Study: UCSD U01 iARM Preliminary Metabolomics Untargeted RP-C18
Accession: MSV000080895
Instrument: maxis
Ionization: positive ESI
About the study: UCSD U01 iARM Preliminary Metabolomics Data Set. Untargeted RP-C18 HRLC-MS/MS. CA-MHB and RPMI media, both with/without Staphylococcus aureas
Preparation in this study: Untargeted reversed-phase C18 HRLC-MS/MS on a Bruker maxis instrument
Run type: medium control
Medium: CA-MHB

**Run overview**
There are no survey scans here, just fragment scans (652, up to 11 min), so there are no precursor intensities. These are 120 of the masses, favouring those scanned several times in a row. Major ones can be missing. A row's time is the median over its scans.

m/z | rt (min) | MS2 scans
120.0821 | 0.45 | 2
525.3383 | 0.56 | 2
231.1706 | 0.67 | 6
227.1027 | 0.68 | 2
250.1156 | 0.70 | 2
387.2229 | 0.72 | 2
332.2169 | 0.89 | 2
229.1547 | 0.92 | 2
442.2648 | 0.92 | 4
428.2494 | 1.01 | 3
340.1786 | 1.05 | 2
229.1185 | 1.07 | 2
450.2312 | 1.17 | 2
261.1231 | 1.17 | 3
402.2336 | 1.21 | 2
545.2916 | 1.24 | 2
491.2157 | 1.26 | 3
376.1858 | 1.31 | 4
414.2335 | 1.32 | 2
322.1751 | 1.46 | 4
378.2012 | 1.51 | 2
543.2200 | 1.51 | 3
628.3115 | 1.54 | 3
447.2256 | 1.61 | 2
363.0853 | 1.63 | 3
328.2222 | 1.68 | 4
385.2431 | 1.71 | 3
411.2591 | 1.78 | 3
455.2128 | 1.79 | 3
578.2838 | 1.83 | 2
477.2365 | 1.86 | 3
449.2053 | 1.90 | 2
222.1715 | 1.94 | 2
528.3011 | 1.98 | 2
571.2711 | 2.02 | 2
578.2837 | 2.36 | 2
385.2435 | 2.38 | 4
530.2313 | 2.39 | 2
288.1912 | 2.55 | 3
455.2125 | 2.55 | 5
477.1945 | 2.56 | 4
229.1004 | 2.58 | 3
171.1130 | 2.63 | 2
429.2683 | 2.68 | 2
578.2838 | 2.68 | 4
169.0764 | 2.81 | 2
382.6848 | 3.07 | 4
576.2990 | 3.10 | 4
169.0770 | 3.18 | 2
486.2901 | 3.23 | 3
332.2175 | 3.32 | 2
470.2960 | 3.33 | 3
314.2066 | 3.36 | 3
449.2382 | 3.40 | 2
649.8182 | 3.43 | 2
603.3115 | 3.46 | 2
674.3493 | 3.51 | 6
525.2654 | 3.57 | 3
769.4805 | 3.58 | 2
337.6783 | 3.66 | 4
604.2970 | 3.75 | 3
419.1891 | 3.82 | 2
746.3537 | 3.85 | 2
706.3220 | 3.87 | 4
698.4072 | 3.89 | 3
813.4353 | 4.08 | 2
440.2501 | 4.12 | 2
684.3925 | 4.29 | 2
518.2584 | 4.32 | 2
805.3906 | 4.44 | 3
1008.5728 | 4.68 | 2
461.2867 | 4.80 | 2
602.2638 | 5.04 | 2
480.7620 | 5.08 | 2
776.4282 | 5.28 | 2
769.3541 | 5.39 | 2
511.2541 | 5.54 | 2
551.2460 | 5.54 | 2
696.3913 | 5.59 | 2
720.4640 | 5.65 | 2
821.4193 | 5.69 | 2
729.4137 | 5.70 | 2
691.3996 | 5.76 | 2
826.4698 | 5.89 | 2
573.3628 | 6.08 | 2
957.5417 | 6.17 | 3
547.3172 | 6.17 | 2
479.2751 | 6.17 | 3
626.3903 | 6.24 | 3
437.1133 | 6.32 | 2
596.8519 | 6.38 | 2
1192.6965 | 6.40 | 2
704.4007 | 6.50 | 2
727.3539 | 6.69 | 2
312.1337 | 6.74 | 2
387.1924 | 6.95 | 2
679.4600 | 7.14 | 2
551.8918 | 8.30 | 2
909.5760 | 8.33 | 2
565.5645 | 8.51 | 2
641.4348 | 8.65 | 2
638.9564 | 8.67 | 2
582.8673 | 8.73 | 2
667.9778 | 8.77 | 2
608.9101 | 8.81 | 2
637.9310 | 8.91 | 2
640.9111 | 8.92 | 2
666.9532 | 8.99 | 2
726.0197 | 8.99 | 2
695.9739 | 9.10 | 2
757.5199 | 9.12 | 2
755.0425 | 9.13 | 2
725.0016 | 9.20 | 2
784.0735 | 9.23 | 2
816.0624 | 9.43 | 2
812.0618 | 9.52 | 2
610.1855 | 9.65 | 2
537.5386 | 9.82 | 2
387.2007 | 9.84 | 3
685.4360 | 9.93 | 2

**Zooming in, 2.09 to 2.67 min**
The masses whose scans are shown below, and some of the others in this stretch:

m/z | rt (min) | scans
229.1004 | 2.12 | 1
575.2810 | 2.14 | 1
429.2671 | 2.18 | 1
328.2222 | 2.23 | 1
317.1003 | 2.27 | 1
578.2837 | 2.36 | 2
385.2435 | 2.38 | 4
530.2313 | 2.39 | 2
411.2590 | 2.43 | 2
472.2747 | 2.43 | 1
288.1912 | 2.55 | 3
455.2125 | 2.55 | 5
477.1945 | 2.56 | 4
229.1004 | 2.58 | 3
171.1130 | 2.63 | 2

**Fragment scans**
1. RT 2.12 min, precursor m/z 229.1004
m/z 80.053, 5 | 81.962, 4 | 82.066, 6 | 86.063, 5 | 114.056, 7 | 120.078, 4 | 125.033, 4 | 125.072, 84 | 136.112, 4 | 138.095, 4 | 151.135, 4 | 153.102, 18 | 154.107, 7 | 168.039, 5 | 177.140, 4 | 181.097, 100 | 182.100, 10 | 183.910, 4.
Likely formula C10H16N2O2S ([M+H]+, ion C10H17N2O2S+). Estimated probability 0.89.
Ranked candidates for C10H16N2O2S [M+H]+:
52% cyclo(methionylpropyl), CSCCC1NC(=O)C2CCCN2C1=O
48% not listed
Assigned peaks:
82.066 C5H8N+ (C5H9NO2S lost)
114.056 C5H8NO2+ (C5H9NS lost)
125.033 C5H5N2O2+ (C5H12S lost)
125.072 C6H9N2O+ (C4H8OS lost)
136.112 C9H14N+ (CH3NO2S lost)
153.102 C8H13N2O+ (C2H4OS lost)
181.097 C9H13N2O2+ (CH4S lost)

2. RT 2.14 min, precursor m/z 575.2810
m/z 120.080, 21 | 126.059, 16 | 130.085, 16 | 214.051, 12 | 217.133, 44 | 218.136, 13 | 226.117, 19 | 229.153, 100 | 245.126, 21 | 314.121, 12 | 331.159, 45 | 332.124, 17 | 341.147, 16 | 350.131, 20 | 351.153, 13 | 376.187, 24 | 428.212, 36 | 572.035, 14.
Tentatively NC(=O)CCC(NC(=O)C1CCCN1C(=O)C1CCCN1C(=O)C(N)Cc1ccccc1)C(=O)NC(CO)C(=O)O or a related isomer (C27H38N6O8, [M+H]+). Estimated probability 0.52. Class: Polypeptides. A better scan would help confirm this.
Assigned peaks:
120.080 C8H10N+
214.051 C12H8NO3+
217.133 C13H17N2O+
245.126 C9H17N4O4+
350.131 C11H20N5O8+

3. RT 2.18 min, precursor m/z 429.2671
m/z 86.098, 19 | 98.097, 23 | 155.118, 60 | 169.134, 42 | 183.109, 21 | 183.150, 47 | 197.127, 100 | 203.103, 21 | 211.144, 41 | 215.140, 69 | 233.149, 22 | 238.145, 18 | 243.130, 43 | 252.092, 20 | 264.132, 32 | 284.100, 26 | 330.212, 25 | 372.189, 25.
Tentative composition C20H37N4O6+. The call may need more than this one scan. Estimated probability 0.63.
Assigned peaks:
86.098 C5H12N+
98.097 C6H12N+
155.118 C8H15N2O+
169.134 C9H17N2O+
183.109 C4H15N4O4+
183.150 C10H19N2O+
203.103 C8H15N2O4+
211.144 C11H19N2O2+
215.140 C10H19N2O3+
233.149 C10H21N2O4+ (C10H16N2O2 lost)
238.145 C13H20NO3+ (C7H17N3O3 lost)
243.130 C6H19N4O6+ (C14H18 lost)

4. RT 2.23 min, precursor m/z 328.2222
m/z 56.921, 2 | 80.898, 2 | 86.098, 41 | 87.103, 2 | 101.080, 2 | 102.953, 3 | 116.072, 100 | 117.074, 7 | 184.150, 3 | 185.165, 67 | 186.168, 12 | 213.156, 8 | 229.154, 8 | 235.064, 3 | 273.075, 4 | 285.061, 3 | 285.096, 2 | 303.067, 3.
Likely formula C16H29N3O4 ([M+H]+, ion C16H30N3O4+). Estimated probability 0.93. Class: Carboxylic acids and derivatives. A better scan would help confirm this.
Ranked candidates for C16H29N3O4 [M+H]+:
23% Val-Leu-Pro, CC(C)CC(NC(=O)C(N)C(C)C)C(=O)N1CCCC1C(=O)O
9% Val-Ile-Pro, CCC(C)C(NC(=O)C(N)C(C)C)C(=O)N1CCCC1C(=O)O
68% not listed
Assigned peaks:
86.098 C5H12N+
116.072 C5H10NO2+
185.165 C10H21N2O+ (C6H9NO3 lost)
229.154 C11H21N2O3+ (C5H9NO lost)

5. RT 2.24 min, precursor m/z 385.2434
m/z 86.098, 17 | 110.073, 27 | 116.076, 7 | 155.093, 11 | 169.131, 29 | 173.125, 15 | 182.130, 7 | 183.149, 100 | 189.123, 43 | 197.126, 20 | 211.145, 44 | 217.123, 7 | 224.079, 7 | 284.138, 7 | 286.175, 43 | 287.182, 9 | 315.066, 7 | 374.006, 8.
Tentative composition C18H33N4O5+. Estimated probability 0.58.
Assigned peaks:
86.098 C5H12N+
110.073 C5H8N3+
155.093 C6H11N4O+
182.130 C9H16N3O+
183.149 C10H19N2O+
189.123 C8H17N2O3+ (C10H16N2O2 lost)
197.126 C5H17N4O4+ (C13H16O lost)
211.145 C11H19N2O2+ (C7H14N2O3 lost)
286.175 C13H24N3O4+ (C5H9NO lost)

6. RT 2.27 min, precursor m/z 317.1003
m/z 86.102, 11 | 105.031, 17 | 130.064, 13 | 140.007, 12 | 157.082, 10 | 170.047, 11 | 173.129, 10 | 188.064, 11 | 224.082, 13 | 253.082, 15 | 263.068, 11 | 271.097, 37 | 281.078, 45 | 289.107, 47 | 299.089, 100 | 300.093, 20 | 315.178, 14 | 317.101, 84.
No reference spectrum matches. No formula scored well. Neutral losses: H2O to 299.089, CO to 289.107, 2 H2O to 281.078, CH2O2 to 271.097.

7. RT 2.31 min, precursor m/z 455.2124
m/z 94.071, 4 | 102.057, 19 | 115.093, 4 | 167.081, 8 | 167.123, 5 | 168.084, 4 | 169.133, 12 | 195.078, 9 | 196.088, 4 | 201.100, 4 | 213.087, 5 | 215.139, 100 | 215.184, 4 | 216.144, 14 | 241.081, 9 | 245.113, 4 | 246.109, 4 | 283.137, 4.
Likely formula C20H30N4O8 ([M+H]+, ion C20H31N4O8+). A better scan would help confirm this. Estimated probability 0.86.
Ranked candidates for C20H30N4O8 [M+H]+:
13% CC(C)C(NC(=O)C1CCCN1C(=O)C(CCC(=O)O)NC(=O)C1CCC(=O)N1)C(=O)O (in silico)
87% not listed
Assigned peaks:
102.057 C4H8NO2+
167.081 C8H11N2O2+
169.133 C9H17N2O+
195.078 C9H11N2O3+
196.088 C12H10N3+
213.087 C9H13N2O4+
215.139 C10H19N2O3+
246.109 C9H16N3O5+

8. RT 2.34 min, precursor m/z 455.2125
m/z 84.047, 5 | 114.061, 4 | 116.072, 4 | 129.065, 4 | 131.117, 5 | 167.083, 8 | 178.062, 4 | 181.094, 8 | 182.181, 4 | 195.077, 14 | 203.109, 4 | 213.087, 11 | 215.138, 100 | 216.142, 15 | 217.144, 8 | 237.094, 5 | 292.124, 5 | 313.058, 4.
Likely formula C20H30N4O8 ([M+H]+, ion C20H31N4O8+). A better scan would help confirm this. Estimated probability 0.86.
Ranked candidates for C20H30N4O8 [M+H]+:
13% CC(C)C(NC(=O)C1CCCN1C(=O)C(CCC(=O)O)NC(=O)C1CCC(=O)N1)C(=O)O (in silico)
87% not listed
Assigned peaks:
129.065 C5H9N2O2+
131.117 C6H15N2O+
167.083 C8H11N2O2+
178.062 C8H8N3O2+
181.094 C4H13N4O4+
195.077 C9H11N2O3+
203.109 C13H15O2+
213.087 C9H13N2O4+
215.138 C10H19N2O3+
237.094 C16H13O2+

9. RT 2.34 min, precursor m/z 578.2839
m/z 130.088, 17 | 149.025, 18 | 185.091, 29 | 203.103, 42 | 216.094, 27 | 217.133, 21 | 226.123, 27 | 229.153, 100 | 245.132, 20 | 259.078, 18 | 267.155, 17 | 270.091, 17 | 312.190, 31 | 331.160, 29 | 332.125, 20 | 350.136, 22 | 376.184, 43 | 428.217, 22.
Likely formula C24H43N5O9S ([M+H]+, ion C24H44N5O9S+). A better scan would help confirm this. Estimated probability 0.76.
Assigned peaks:
130.088 C6H12NO2+
149.025 C8H5O3+
203.103 C8H15N2O4+
229.153 C11H21N2O3+

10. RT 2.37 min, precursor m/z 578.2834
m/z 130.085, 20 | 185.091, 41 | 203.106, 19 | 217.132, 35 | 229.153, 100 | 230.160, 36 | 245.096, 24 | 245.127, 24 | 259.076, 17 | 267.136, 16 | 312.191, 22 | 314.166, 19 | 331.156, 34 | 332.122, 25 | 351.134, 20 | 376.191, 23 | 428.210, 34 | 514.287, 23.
Likely formula C24H43N5O9S ([M+H]+, ion C24H44N5O9S+). A better scan would help confirm this. Estimated probability 0.80.
Assigned peaks:
203.106 C13H15O2+
351.134 C12H23N4O6S+

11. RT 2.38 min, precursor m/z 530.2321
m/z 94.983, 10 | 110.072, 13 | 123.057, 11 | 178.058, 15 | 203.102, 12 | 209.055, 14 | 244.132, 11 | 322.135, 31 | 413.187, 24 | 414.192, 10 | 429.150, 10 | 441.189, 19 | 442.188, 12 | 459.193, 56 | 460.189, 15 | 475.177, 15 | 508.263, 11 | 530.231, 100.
Likely formula C22H33N7O7 ([M+Na]+, ion C22H33N7NaO7+). Another ion of the same compound would help confirm this. Estimated probability 0.74.
Assigned peaks:
110.072 C5H8N3+
123.057 C6H7N2O+
413.187 C21H25N4O5+
442.188 C20H24N7O5+
530.231 C22H33N7NaO7+ precursor

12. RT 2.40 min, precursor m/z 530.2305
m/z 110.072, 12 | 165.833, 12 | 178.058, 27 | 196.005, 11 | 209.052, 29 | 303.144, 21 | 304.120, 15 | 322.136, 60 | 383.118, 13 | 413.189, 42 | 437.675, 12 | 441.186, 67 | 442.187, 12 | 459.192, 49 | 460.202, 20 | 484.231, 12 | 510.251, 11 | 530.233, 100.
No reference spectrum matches. No formula scored well. Neutral losses: CH2O2 to 484.231.

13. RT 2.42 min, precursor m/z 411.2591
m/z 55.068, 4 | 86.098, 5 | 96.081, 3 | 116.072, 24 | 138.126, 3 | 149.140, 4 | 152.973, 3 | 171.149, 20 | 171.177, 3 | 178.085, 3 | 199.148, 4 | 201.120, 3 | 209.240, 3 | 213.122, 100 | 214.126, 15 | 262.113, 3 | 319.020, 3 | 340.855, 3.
Likely CC(C)C(N)C(=O)NC(C(=O)N1CCCC1C(=O)N1CCCC1C(=O)O)C(C)C or a close isomer (C20H34N4O5, [M+H]+). Estimated probability 0.74. Class: Polypeptides.
Assigned peaks:
86.098 C5H12N+
116.072 C5H10NO2+
171.149 C9H19N2O+
199.148 C15H19+

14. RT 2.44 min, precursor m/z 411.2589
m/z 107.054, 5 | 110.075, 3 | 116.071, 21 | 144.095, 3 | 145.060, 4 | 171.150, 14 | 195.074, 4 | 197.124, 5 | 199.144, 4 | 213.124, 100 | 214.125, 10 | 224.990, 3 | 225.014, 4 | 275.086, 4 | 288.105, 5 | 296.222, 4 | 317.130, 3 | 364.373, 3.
Likely CC(C)C(N)C(=O)NC(C(=O)N1CCCC1C(=O)N1CCCC1C(=O)O)C(C)C or a close isomer (C20H34N4O5, [M+H]+). Estimated probability 0.72. Class: Polypeptides.
Assigned peaks:
116.071 C5H10NO2+
171.150 C9H19N2O+
195.074 C4H11N4O5+
197.124 C5H17N4O4+
199.144 C10H19N2O2+
213.124 C10H17N2O3+ (C10H18N2O2 lost)

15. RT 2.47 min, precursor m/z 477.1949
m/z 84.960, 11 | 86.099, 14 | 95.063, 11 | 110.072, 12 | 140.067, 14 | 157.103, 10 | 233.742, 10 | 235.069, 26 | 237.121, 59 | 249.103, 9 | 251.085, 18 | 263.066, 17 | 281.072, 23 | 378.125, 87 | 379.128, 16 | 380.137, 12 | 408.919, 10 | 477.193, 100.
Elutes with scan 7, and together they fit one molecule, C20H30N4O8, as [M+H]+ there and [M+Na]+ here. That would make the ion C20H30N4NaO8+.
Ranked candidates for C20H30N4O8 [M+Na]+:
17% CC(C)C(NC(=O)C1CCCN1C(=O)C(CCC(=O)O)NC(=O)C1CCC(=O)N1)C(=O)O (in silico)
83% not listed
Assigned peaks:
86.099 C5H12N+
110.072 C5H8N3+
157.103 C12H13+
378.125 C15H21N3NaO7+ (C5H9NO lost)
477.193 C20H30N4NaO8+ precursor

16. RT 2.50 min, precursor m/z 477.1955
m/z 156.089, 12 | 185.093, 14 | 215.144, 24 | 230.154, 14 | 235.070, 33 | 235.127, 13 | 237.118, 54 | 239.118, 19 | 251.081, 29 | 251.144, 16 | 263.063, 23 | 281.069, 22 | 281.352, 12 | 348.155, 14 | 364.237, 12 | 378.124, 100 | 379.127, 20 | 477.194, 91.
Comes out with scan 7, and the two masses fit one molecule, C20H30N4O8, as [M+H]+ there and [M+Na]+ here. The ion is then C20H30N4NaO8+.
Ranked candidates for C20H30N4O8 [M+Na]+:
17% CC(C)C(NC(=O)C1CCCN1C(=O)C(CCC(=O)O)NC(=O)C1CCC(=O)N1)C(=O)O (in silico)
83% not listed
Assigned peaks:
215.144 C15H19O+
235.127 C16H15N2+
237.118 C7H17N4O5+
348.155 C15H23N3NaO5+ (C5H7NO3 lost)
477.194 C20H30N4NaO8+ precursor

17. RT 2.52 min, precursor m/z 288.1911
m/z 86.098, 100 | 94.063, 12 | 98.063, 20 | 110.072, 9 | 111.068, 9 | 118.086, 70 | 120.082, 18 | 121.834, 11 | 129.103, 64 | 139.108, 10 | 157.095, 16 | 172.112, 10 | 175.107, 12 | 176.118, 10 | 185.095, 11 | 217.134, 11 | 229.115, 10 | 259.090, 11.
Likely formula C13H25N3O4 ([M+H]+, ion C13H26N3O4+). Estimated probability 0.81.
Ranked candidates for C13H25N3O4 [M+H]+:
18% Leu-Gly-Val, CC(C)CC(N)C(=O)NCC(=O)NC(C(=O)O)C(C)C
7% Gly-Leu-Val, CC(C)CC(NC(=O)CN)C(=O)NC(C(=O)O)C(C)C
7% Gly-Ile-Val, CCC(C)C(NC(=O)CN)C(=O)NC(C(=O)O)C(C)C
5% Ile-Gly-Val, CCC(C)C(N)C(=O)NCC(=O)NC(C(=O)O)C(C)C
63% not listed
Assigned peaks:
86.098 C5H12N+
110.072 C5H8N3+ (C8H18O4 lost)
118.086 C5H12NO2+ (C8H14N2O2 lost)
120.082 C8H10N+
129.103 C6H13N2O+ (C7H13NO3 lost)
172.112 C12H14N+
175.107 C7H15N2O3+ (C6H11NO lost)
176.118 C10H14N3+
185.095 C8H13N2O3+ (C5H13NO lost)
217.134 C13H17N2O+

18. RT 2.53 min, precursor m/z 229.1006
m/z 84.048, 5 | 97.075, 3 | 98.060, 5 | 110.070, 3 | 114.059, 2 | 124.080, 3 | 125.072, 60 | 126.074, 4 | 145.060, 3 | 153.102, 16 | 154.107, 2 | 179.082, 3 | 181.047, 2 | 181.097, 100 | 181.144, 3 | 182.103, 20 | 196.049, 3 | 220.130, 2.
Tentatively cyclo(methionylpropyl), CSCCC1NC(=O)C2CCCN2C1=O or a related isomer (C10H16N2O2S, [M+H]+). Estimated probability 0.57.
Assigned peaks:
98.060 C5H8NO+ (C5H9NOS lost)
125.072 C6H9N2O+ (C4H8OS lost)
153.102 C8H13N2O+ (C2H4OS lost)
181.097 C9H13N2O2+ (CH4S lost)

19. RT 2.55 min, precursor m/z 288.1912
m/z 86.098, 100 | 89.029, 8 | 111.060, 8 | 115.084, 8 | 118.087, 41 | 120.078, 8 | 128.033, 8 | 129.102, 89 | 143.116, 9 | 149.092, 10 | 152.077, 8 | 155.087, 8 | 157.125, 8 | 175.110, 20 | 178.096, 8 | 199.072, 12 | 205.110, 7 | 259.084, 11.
Likely formula C13H25N3O4 ([M+H]+, ion C13H26N3O4+). A better scan would help confirm this. Estimated probability 0.75.
Ranked candidates for C13H25N3O4 [M+H]+:
13% Leu-Gly-Val, CC(C)CC(N)C(=O)NCC(=O)NC(C(=O)O)C(C)C
5% Gly-Leu-Val, CC(C)CC(NC(=O)CN)C(=O)NC(C(=O)O)C(C)C
5% Gly-Ile-Val, CCC(C)C(NC(=O)CN)C(=O)NC(C(=O)O)C(C)C
4% Ile-Gly-Val, CCC(C)C(N)C(=O)NCC(=O)NC(C(=O)O)C(C)C
73% not listed
Assigned peaks:
86.098 C5H12N+
118.087 C5H12NO2+ (C8H14N2O2 lost)
129.102 C6H13N2O+ (C7H13NO3 lost)
149.092 C5H13N2O3+ (C8H13NO lost)
155.087 C12H11+
175.110 C7H15N2O3+ (C6H11NO lost)

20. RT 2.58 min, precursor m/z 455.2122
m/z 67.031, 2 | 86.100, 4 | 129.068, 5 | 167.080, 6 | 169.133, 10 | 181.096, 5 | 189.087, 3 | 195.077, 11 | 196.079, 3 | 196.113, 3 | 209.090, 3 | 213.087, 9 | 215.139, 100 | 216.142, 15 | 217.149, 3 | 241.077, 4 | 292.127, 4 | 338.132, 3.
Likely formula C20H30N4O8 ([M+H]+, ion C20H31N4O8+). Estimated probability 0.88.
Ranked candidates for C20H30N4O8 [M+H]+:
16% CC(C)C(NC(=O)C1CCCN1C(=O)C(CCC(=O)O)NC(=O)C1CCC(=O)N1)C(=O)O (in silico)
84% not listed
Assigned peaks:
169.133 C9H17N2O+
181.096 C9H13N2O2+
195.077 C9H11N2O3+
213.087 C9H13N2O4+
215.139 C10H19N2O3+

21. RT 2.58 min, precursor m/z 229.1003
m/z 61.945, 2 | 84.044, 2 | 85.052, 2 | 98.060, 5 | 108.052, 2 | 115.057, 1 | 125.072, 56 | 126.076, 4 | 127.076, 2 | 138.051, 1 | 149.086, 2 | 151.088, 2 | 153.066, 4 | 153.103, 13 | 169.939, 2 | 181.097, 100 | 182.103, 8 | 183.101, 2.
Tentatively cyclo(methionylpropyl), CSCCC1NC(=O)C2CCCN2C1=O or a related isomer (C10H16N2O2S, [M+H]+). Estimated probability 0.58.
Assigned peaks:
98.060 C5H8NO+ (C5H9NOS lost)
125.072 C6H9N2O+ (C4H8OS lost)
153.103 C8H13N2O+ (C2H4OS lost)
181.097 C9H13N2O2+ (CH4S lost)

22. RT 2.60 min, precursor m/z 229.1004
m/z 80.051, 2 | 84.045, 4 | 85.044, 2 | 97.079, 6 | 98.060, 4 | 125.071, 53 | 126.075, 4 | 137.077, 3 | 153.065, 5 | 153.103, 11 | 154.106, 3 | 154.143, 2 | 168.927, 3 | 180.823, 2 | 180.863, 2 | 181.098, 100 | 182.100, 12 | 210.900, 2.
Tentatively cyclo(methionylpropyl), CSCCC1NC(=O)C2CCCN2C1=O or a related isomer (C10H16N2O2S, [M+H]+). Estimated probability 0.57.
Assigned peaks:
125.071 C6H9N2O+ (C4H8OS lost)
153.065 C7H9N2O2+ (C3H8S lost)
153.103 C8H13N2O+ (C2H4OS lost)
181.098 C9H13N2O2+ (CH4S lost)

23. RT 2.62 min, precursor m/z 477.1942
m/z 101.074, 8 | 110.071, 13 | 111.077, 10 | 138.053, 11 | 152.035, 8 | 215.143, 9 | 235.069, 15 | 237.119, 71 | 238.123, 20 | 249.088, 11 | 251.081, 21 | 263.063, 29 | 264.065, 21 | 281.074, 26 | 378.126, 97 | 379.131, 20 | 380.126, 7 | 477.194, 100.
This mass peaks at the same time as that of scan 7, and the two masses fit one molecule, C20H30N4O8, as [M+H]+ there and [M+Na]+ here. The ion is then C20H30N4NaO8+.
Ranked candidates for C20H30N4O8 [M+Na]+:
18% CC(C)C(NC(=O)C1CCCN1C(=O)C(CCC(=O)O)NC(=O)C1CCC(=O)N1)C(=O)O (in silico)
82% not listed
Assigned peaks:
152.035 C7H6NO3+
237.119 C7H17N4O5+
264.065 C11H10N3O5+
378.126 C15H21N3NaO7+ (C5H9NO lost)
477.194 C20H30N4NaO8+ precursor

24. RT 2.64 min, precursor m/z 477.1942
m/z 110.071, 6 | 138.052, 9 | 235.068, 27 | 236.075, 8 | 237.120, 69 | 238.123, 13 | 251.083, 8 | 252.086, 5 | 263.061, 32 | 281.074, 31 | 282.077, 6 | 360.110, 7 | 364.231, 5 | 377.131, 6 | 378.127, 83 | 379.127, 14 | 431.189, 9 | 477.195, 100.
This mass peaks at the same time as that of scan 7, and the two masses fit one molecule, C20H30N4O8, as [M+H]+ there and [M+Na]+ here. So this ion is probably C20H30N4NaO8+.
Ranked candidates for C20H30N4O8 [M+Na]+:
21% CC(C)C(NC(=O)C1CCCN1C(=O)C(CCC(=O)O)NC(=O)C1CCC(=O)N1)C(=O)O (in silico)
79% not listed
Assigned peaks:
110.071 C5H8N3+
377.131 C16H22N2NaO7+ (C4H8N2O lost)
431.189 C19H28N4NaO6+ (CH2O2 lost)
477.195 C20H30N4NaO8+ precursor

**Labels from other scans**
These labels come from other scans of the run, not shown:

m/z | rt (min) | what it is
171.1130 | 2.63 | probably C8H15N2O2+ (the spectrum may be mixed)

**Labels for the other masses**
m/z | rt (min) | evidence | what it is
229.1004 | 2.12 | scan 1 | probably C10H16N2O2S [M+H]+
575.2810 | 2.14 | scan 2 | tentatively NC(=O)CCC(NC(=O)C1CCCN1C(=O)C1CCCN1C(=O)C(N)Cc1ccccc1)C(=O)NC(CO)C(=O)O or an isomer, C27H38N6O8 [M+H]+
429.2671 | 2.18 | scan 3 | tentatively C20H37N4O6+
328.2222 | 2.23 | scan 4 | probably C16H29N3O4 [M+H]+
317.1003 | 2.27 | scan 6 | no label
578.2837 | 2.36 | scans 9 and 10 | probably C24H43N5O9S [M+H]+
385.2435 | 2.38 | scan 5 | tentatively C18H33N4O5+
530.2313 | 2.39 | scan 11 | probably C22H33N7O7 [M+Na]+
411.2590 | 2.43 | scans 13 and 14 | likely CC(C)C(N)C(=O)NC(C(=O)N1CCCC1C(=O)N1CCCC1C(=O)O)C(C)C or an isomer, C20H34N4O5 [M+H]+
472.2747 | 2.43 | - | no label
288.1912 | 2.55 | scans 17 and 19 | probably C13H25N3O4 [M+H]+
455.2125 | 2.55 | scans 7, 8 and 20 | probably C20H30N4O8 [M+H]+
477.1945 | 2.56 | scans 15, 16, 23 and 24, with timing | probably [M+Na]+ of the molecule that gives 455.2125 (C20H30N4O8)
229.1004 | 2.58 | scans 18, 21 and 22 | tentatively cyclo(methionylpropyl) or an isomer, C10H16N2O2S [M+H]+

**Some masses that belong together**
- At 2.55 min, 2 masses probably come from one molecule, C20H30N4O8: 455.2125 [M+H]+ and 477.1945 [M+Na]+.